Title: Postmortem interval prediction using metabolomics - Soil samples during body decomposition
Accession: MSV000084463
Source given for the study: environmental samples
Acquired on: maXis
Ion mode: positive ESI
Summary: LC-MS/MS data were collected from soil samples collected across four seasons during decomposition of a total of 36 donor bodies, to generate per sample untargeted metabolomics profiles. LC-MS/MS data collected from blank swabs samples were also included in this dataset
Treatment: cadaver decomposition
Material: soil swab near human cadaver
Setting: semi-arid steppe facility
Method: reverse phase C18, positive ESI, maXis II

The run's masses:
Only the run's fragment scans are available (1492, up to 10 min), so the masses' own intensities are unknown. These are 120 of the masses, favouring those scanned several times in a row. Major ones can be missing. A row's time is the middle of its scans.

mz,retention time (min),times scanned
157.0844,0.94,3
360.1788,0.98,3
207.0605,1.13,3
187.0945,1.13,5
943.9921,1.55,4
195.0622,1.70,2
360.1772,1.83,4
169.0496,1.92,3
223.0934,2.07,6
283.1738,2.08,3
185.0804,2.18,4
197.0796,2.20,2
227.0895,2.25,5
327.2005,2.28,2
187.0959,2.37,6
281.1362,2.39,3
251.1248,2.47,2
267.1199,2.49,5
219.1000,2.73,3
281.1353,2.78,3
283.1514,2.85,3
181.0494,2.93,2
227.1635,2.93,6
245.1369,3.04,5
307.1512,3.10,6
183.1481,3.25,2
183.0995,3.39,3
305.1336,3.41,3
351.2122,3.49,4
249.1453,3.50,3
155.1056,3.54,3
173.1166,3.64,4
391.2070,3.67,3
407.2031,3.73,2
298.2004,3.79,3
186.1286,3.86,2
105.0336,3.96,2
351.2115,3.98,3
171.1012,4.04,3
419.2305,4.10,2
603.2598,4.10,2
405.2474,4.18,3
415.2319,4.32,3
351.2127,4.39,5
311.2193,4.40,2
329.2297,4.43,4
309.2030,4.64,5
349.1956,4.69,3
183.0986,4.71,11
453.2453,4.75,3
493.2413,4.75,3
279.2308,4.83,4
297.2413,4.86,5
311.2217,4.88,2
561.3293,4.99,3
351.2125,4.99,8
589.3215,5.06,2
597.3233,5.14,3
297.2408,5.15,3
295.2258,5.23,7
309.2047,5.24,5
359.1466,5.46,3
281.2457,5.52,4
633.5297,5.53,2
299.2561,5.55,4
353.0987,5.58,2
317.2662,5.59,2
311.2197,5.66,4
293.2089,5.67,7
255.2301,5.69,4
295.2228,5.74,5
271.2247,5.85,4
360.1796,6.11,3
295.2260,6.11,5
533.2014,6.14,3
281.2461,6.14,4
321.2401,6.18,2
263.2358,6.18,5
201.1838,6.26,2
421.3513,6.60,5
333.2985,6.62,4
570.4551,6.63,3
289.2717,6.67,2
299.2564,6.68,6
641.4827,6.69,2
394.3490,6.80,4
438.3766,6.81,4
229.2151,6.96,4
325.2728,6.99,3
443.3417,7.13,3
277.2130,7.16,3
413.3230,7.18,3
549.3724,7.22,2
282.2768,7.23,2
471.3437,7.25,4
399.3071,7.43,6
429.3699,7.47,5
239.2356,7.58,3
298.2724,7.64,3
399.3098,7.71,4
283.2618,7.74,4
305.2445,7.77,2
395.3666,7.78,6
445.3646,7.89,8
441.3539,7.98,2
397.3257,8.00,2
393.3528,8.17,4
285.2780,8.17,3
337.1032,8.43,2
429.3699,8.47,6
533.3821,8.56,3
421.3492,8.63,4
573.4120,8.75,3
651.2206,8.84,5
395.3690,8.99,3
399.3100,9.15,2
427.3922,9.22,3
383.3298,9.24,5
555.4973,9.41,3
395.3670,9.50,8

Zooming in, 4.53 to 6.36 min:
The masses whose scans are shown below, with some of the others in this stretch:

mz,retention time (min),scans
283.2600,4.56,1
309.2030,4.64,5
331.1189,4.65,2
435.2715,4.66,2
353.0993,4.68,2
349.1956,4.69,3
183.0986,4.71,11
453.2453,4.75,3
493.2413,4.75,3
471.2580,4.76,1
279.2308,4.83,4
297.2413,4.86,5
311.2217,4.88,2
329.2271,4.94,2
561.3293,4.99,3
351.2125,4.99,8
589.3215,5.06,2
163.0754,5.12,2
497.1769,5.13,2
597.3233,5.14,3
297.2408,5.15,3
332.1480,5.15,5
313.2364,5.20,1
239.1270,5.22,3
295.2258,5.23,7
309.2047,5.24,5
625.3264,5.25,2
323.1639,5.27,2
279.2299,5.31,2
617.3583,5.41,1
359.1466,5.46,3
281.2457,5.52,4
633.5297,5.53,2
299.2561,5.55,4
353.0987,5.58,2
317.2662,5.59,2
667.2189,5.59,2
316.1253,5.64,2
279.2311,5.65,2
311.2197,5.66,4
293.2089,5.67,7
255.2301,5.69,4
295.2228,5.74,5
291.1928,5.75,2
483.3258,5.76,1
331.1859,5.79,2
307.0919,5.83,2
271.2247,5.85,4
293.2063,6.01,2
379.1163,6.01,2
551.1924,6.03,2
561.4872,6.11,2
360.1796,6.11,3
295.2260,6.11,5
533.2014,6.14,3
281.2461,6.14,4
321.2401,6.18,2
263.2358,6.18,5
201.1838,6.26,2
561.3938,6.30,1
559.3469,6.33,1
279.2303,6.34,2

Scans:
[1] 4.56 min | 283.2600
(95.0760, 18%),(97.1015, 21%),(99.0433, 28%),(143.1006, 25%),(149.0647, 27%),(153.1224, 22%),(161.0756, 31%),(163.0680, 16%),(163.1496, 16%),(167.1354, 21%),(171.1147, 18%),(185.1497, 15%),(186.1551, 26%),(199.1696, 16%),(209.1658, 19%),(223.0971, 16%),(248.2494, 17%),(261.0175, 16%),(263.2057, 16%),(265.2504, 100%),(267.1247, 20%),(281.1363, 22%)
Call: Ion formula probably C18H35O2+. This scan alone may not settle the call. Some main peaks are unassigned, so the spectrum may be mixed.

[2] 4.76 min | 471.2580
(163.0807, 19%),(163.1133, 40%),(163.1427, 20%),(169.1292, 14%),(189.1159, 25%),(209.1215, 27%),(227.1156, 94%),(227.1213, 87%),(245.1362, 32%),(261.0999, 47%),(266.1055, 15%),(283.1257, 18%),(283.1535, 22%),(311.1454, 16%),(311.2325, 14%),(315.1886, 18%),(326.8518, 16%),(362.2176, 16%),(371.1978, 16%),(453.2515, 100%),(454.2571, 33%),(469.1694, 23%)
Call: Mass differences fit H2O to 453.2515. Low-mass fragments fit 163.1427 C7H19N2O2+.

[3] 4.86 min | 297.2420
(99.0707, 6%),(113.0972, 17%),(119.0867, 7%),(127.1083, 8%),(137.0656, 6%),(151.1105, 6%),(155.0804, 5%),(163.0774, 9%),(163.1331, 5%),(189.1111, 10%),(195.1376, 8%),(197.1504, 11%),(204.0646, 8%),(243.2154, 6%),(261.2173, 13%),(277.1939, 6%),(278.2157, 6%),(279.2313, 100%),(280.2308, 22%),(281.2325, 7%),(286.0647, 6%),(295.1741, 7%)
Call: Composition C18H33O3+; not identified further.
Annotated peaks:
m/z 279.2313 C18H31O2+
m/z 195.1376 C12H19O2+
m/z 163.1331 C8H19O3+
m/z 151.1105 C10H15O+
m/z 119.0867 C9H11+
m/z 113.0972 C7H13O+

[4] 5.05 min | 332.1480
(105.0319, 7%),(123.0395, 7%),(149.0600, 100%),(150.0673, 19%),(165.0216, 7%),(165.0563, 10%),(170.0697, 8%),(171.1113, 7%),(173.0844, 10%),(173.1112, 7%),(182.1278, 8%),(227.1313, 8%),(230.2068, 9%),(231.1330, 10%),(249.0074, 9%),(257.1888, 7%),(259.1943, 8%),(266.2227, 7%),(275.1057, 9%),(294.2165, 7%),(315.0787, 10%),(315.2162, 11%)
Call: Composition C18H22NO5+; not identified further.
Annotated peaks:
m/z 165.0563 C9H9O3+
m/z 149.0600 C9H9O2+
m/z 105.0319 C7H5O+

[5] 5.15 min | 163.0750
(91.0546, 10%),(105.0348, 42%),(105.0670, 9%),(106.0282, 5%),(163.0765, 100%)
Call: Composition C10H11O2+; not identified further. May be an in-source fragment.
Annotated peaks:
m/z 163.0765 C10H11O2+ (precursor)
m/z 105.0348 C7H5O+
m/z 91.0546 C7H7+

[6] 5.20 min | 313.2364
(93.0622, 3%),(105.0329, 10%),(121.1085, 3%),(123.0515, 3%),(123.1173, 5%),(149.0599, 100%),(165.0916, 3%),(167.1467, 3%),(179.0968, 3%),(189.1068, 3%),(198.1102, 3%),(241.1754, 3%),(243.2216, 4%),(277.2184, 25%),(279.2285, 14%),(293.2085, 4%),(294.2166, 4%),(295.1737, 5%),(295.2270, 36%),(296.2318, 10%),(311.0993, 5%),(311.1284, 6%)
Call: Likely formula C18H32O4 ([M+H]+, ion C18H33O4+).
Annotated peaks:
m/z 295.2270 C18H31O3+
m/z 277.2184 C18H29O2+
m/z 149.0599 C9H9O2+
m/z 123.1173 C9H15+
m/z 105.0329 C7H5O+

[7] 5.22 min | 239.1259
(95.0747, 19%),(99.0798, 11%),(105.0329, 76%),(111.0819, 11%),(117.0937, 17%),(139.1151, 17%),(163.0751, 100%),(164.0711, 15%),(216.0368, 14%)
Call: Likely formula C13H18O4 ([M+H]+, ion C13H19O4+).
Annotated peaks:
m/z 163.0751 C10H11O2+
m/z 111.0819 C7H11O+
m/z 105.0329 C7H5O+
m/z 99.0798 C6H11O+

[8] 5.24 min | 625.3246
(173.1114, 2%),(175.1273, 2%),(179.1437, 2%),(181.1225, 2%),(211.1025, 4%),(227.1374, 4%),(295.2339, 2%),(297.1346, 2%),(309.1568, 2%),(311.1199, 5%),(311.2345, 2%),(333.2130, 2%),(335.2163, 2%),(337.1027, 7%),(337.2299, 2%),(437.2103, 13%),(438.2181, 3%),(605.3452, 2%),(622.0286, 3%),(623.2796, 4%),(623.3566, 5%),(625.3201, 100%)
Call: Ion formula probably C30H50NaO12+. Another ion of the same compound would help confirm this.

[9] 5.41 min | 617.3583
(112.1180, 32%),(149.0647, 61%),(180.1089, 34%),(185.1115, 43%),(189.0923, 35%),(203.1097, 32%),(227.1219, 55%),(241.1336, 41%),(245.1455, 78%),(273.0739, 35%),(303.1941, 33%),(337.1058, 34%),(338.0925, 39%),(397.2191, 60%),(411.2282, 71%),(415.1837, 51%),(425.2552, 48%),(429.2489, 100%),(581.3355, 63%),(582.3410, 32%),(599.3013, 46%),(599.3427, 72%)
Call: Mass differences fit 2 H2O to 581.3355.

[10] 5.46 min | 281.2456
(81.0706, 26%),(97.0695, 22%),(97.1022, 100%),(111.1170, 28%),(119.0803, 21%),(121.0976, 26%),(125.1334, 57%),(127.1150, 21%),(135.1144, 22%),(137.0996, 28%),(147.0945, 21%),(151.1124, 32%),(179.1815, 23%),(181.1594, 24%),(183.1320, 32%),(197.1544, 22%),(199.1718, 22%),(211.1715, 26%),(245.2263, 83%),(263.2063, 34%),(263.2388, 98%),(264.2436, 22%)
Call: Composition C18H33O2+; not identified further.
Annotated peaks:
m/z 263.2388 C18H31O+
m/z 245.2263 C18H29+
m/z 211.1715 C13H23O2+
m/z 197.1544 C12H21O2+
m/z 181.1594 C12H21O+
m/z 151.1124 C10H15O+
m/z 125.1334 C9H17+
m/z 111.1170 C8H15+
m/z 97.1022 C7H13+
m/z 81.0706 C6H9+

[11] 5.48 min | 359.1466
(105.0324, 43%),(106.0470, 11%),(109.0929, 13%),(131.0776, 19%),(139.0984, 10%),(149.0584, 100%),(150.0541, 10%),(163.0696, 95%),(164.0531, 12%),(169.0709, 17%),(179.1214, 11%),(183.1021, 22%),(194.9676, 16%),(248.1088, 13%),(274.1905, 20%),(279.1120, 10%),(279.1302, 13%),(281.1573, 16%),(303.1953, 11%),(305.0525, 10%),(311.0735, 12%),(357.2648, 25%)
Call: [M+H]+ of C20H22O6; a weak lead is Triethylene glycol dibenzoate, O=C(OCCOCCOCCOC(=O)c1ccccc1)c1ccccc1 or something close to it. Some main peaks are unassigned, so the spectrum may be mixed.

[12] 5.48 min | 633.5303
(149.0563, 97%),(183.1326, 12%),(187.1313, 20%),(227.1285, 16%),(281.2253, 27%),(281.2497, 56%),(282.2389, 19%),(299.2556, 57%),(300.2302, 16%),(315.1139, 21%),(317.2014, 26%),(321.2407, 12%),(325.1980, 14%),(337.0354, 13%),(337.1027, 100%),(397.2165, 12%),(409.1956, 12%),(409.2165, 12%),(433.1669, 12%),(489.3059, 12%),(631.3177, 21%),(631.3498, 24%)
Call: Composition C36H73O8+; not identified further. This scan alone may not settle the call.

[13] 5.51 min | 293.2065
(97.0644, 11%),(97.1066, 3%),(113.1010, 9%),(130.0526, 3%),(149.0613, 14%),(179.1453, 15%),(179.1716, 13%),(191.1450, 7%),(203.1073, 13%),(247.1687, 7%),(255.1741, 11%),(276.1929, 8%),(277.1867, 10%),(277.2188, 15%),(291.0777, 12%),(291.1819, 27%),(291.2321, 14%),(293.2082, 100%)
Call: Ion formula probably C18H29O3+. This scan alone may not settle the call.

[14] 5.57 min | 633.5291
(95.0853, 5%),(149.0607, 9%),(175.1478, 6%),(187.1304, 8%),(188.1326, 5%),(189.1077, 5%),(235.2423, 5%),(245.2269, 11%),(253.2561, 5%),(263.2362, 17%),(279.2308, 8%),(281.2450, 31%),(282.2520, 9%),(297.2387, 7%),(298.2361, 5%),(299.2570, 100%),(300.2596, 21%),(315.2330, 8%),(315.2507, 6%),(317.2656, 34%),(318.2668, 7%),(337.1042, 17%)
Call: Composition C36H73O8+; not identified further.
Annotated peaks:
m/z 317.2656 C18H37O4+
m/z 315.2507 C18H35O4+
m/z 315.2330 C21H31O2+
m/z 299.2570 C18H35O3+
m/z 297.2387 C18H33O3+
m/z 281.2450 C18H33O2+
m/z 279.2308 C18H31O2+
m/z 263.2362 C18H31O+
m/z 245.2269 C18H29+
m/z 235.2423 C17H31+
m/z 175.1478 C13H19+
m/z 149.0607 C9H9O2+
m/z 95.0853 C7H11+

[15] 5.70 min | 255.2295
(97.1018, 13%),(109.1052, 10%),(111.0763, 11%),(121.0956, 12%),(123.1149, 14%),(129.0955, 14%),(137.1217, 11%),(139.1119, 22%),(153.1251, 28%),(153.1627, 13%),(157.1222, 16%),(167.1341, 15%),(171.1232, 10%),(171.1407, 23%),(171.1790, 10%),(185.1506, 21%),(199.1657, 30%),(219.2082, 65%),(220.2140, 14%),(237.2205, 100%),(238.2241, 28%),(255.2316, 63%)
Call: Composition C16H31O2+; not identified further.
Annotated peaks:
m/z 255.2316 C16H31O2+ (precursor)
m/z 237.2205 C16H29O+
m/z 219.2082 C16H27+
m/z 157.1222 C9H17O2+
m/z 153.1627 C11H21+
m/z 139.1119 C9H15O+
m/z 123.1149 C9H15+
m/z 97.1018 C7H13+

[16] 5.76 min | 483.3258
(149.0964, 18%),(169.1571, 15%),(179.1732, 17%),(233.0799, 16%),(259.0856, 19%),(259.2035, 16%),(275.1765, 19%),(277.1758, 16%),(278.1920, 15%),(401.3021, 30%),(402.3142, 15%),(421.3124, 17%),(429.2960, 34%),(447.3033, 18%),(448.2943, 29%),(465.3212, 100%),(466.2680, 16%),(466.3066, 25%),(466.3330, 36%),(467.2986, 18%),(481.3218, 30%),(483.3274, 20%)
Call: Mass differences fit 2 H2O to 447.3033, 3 H2O to 429.2960.

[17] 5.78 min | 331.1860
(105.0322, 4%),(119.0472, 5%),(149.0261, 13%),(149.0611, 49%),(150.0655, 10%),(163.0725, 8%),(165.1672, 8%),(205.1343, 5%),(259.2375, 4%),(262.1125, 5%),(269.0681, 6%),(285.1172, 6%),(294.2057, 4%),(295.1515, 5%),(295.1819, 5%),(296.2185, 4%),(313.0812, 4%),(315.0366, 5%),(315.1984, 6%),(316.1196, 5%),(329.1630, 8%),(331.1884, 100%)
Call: Composition C18H28NaO4+; not identified further. Another ion of the same compound would help confirm this.

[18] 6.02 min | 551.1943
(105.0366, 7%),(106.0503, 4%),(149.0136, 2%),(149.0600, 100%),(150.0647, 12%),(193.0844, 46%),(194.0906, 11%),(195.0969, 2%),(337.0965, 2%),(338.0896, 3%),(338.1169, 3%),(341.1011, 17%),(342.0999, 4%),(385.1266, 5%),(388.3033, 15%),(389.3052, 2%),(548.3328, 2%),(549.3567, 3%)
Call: Likely formula C30H30O10 ([M+H]+, ion C30H31O10+).
Chance of each structure for C30H30O10 [M+H]+:
O=C(OCCOCCOC(=O)c1ccccc1C(=O)OCCOCCOC(=O)c1ccccc1)c1ccccc1 (in silico) 22%
not listed 78%
Annotated peaks:
m/z 341.1011 C19H17O6+
m/z 193.0844 C11H13O3+
m/z 149.0600 C9H9O2+

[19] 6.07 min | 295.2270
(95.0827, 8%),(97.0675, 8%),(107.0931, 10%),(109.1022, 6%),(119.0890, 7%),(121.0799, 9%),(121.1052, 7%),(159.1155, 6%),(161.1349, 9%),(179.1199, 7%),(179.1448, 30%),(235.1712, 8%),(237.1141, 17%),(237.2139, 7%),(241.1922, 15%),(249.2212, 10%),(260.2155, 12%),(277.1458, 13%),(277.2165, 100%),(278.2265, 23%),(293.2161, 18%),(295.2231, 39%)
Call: Composition C18H31O3+; not identified further.
Annotated peaks:
m/z 277.2165 C18H29O2+
m/z 249.2212 C17H29O+
m/z 241.1922 C18H25+
m/z 235.1712 C15H23O2+
m/z 179.1448 C12H19O+
m/z 159.1155 C12H15+
m/z 109.1022 C8H13+

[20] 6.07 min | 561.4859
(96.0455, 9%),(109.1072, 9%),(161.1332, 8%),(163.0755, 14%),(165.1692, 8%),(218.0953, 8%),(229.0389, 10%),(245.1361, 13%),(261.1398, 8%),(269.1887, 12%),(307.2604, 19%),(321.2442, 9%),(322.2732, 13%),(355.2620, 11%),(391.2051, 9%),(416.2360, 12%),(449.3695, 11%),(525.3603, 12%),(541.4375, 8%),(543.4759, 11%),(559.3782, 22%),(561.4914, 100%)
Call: Ion formula probably C36H65O4+. The call may need more than this one scan.

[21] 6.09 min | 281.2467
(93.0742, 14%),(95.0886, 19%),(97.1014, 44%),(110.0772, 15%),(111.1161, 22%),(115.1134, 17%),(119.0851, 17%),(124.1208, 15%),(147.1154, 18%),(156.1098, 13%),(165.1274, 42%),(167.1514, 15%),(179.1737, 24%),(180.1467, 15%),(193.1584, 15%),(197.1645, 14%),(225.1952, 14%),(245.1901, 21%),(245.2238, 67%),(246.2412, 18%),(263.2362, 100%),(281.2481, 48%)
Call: Composition C18H33O2+; not identified further.
Annotated peaks:
m/z 281.2481 C18H33O2+ (precursor)
m/z 263.2362 C18H31O+
m/z 245.2238 C18H29+
m/z 193.1584 C13H21O+
m/z 165.1274 C11H17O+
m/z 147.1154 C11H15+
m/z 119.0851 C9H11+
m/z 115.1134 C7H15O+
m/z 111.1161 C8H15+
m/z 97.1014 C7H13+

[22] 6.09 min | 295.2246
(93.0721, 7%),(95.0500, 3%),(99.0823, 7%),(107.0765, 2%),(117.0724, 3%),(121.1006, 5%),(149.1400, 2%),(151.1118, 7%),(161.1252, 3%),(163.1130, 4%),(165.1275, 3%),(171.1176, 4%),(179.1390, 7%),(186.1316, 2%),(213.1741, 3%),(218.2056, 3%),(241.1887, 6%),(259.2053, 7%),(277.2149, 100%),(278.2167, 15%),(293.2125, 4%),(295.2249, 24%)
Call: Likely formula C18H30O3 ([M+H]+, ion C18H31O3+).
Annotated peaks:
m/z 295.2249 C18H31O3+ (precursor)
m/z 277.2149 C18H29O2+
m/z 259.2053 C18H27O+
m/z 151.1118 C10H15O+
m/z 121.1006 C9H13+
m/z 99.0823 C6H11O+

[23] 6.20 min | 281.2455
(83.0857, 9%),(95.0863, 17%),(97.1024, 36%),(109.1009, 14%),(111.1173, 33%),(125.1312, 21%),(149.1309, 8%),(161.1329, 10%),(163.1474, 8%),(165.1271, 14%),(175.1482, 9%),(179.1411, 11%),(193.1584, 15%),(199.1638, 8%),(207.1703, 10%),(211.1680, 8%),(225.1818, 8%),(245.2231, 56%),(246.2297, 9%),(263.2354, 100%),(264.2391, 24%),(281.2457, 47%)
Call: Composition C18H33O2+; not identified further. Class: Fatty Acyls.
Annotated peaks:
m/z 281.2457 C18H33O2+ (precursor)
m/z 263.2354 C18H31O+
m/z 211.1680 C13H23O2+
m/z 193.1584 C13H21O+
m/z 179.1411 C12H19O+
m/z 165.1271 C11H17O+
m/z 163.1474 C12H19+
m/z 149.1309 C11H17+
m/z 125.1312 C9H17+
m/z 111.1173 C8H15+
m/z 109.1009 C8H13+
m/z 97.1024 C7H13+
m/z 95.0863 C7H11+
m/z 83.0857 C6H11+

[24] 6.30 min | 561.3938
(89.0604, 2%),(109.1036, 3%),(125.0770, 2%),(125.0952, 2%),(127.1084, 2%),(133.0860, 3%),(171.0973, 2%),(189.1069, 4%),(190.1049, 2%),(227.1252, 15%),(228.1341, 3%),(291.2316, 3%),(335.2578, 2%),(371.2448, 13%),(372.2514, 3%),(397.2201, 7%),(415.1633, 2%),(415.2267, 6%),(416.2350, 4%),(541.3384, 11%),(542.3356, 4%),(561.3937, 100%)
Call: Low-mass fragments fit 89.0604 C4H9O2+.

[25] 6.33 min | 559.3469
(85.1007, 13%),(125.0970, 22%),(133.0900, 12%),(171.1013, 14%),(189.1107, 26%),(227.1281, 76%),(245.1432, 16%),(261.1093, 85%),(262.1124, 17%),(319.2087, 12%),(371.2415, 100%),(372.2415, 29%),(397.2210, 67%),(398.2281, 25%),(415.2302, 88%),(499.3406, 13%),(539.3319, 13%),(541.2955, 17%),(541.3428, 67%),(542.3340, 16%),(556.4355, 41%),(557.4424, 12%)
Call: Ion formula probably C29H51O10+.
Annotated peaks:
m/z 541.3428 C29H49O9+
m/z 415.2302 C21H35O8+
m/z 397.2210 C21H33O7+
m/z 371.2415 C20H35O6+
m/z 319.2087 C16H31O6+
m/z 261.1093 C15H17O4+
m/z 227.1281 C12H19O4+
m/z 189.1107 C9H17O4+
m/z 171.1013 C9H15O3+
m/z 125.0970 C8H13O+
m/z 85.1007 C6H13+

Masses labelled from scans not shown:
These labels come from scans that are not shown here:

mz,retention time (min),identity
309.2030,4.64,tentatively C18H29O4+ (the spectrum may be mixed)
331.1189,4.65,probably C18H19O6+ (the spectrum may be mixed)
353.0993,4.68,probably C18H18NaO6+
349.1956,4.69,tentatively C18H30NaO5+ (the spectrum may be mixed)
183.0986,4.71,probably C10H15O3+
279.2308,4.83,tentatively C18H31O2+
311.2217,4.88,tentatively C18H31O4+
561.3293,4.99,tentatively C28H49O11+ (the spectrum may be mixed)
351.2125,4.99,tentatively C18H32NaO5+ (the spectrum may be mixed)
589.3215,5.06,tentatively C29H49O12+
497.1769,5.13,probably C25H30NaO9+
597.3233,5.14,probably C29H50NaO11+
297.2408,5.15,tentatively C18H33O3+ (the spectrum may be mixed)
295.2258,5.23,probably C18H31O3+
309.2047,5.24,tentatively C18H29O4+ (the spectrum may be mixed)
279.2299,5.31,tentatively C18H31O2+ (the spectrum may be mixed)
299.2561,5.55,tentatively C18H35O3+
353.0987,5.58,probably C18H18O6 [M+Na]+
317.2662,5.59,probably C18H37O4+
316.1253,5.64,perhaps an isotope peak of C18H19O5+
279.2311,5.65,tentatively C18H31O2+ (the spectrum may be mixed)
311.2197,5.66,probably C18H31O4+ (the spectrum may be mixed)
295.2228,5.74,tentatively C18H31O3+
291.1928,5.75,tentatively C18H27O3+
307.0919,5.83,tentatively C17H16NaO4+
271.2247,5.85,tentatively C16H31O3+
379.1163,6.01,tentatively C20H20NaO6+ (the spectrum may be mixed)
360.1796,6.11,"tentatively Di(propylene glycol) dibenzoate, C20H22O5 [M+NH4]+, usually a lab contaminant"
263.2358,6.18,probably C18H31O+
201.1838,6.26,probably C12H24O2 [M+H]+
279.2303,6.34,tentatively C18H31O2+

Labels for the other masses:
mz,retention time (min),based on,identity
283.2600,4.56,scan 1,tentatively C18H35O2+ (the spectrum may be mixed)
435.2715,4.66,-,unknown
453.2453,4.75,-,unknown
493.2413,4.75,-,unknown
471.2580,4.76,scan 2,unknown
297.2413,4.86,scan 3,C18H33O3+
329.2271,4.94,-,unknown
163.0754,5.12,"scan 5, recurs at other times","C10H11O2+ (perhaps background, or a peak's tail)"
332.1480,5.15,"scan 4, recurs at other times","C18H22NO5+ (perhaps background, or a peak's tail)"
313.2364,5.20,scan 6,probably C18H32O4 [M+H]+
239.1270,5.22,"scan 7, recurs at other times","probably C13H18O4 [M+H]+ (perhaps background, or a peak's tail)"
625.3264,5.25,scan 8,tentatively C30H50NaO12+
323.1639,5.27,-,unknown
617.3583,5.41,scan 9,unknown
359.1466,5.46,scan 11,"tentatively Triethylene glycol dibenzoate or an isomer, C20H22O6 [M+H]+ (the spectrum may be mixed), usually a lab contaminant"
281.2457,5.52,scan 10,C18H33O2+
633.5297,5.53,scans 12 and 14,probably C36H73O8+
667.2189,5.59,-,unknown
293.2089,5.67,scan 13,tentatively C18H29O3+
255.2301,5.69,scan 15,C16H31O2+
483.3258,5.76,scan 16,unknown
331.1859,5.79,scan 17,probably C18H28NaO4+
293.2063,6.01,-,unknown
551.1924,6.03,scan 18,probably C30H30O10 [M+H]+
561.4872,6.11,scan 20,tentatively C36H65O4+
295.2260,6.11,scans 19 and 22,probably C18H30O3 [M+H]+
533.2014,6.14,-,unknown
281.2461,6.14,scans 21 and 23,C18H33O2+
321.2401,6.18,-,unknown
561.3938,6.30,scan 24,unknown
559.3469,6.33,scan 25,tentatively C29H51O10+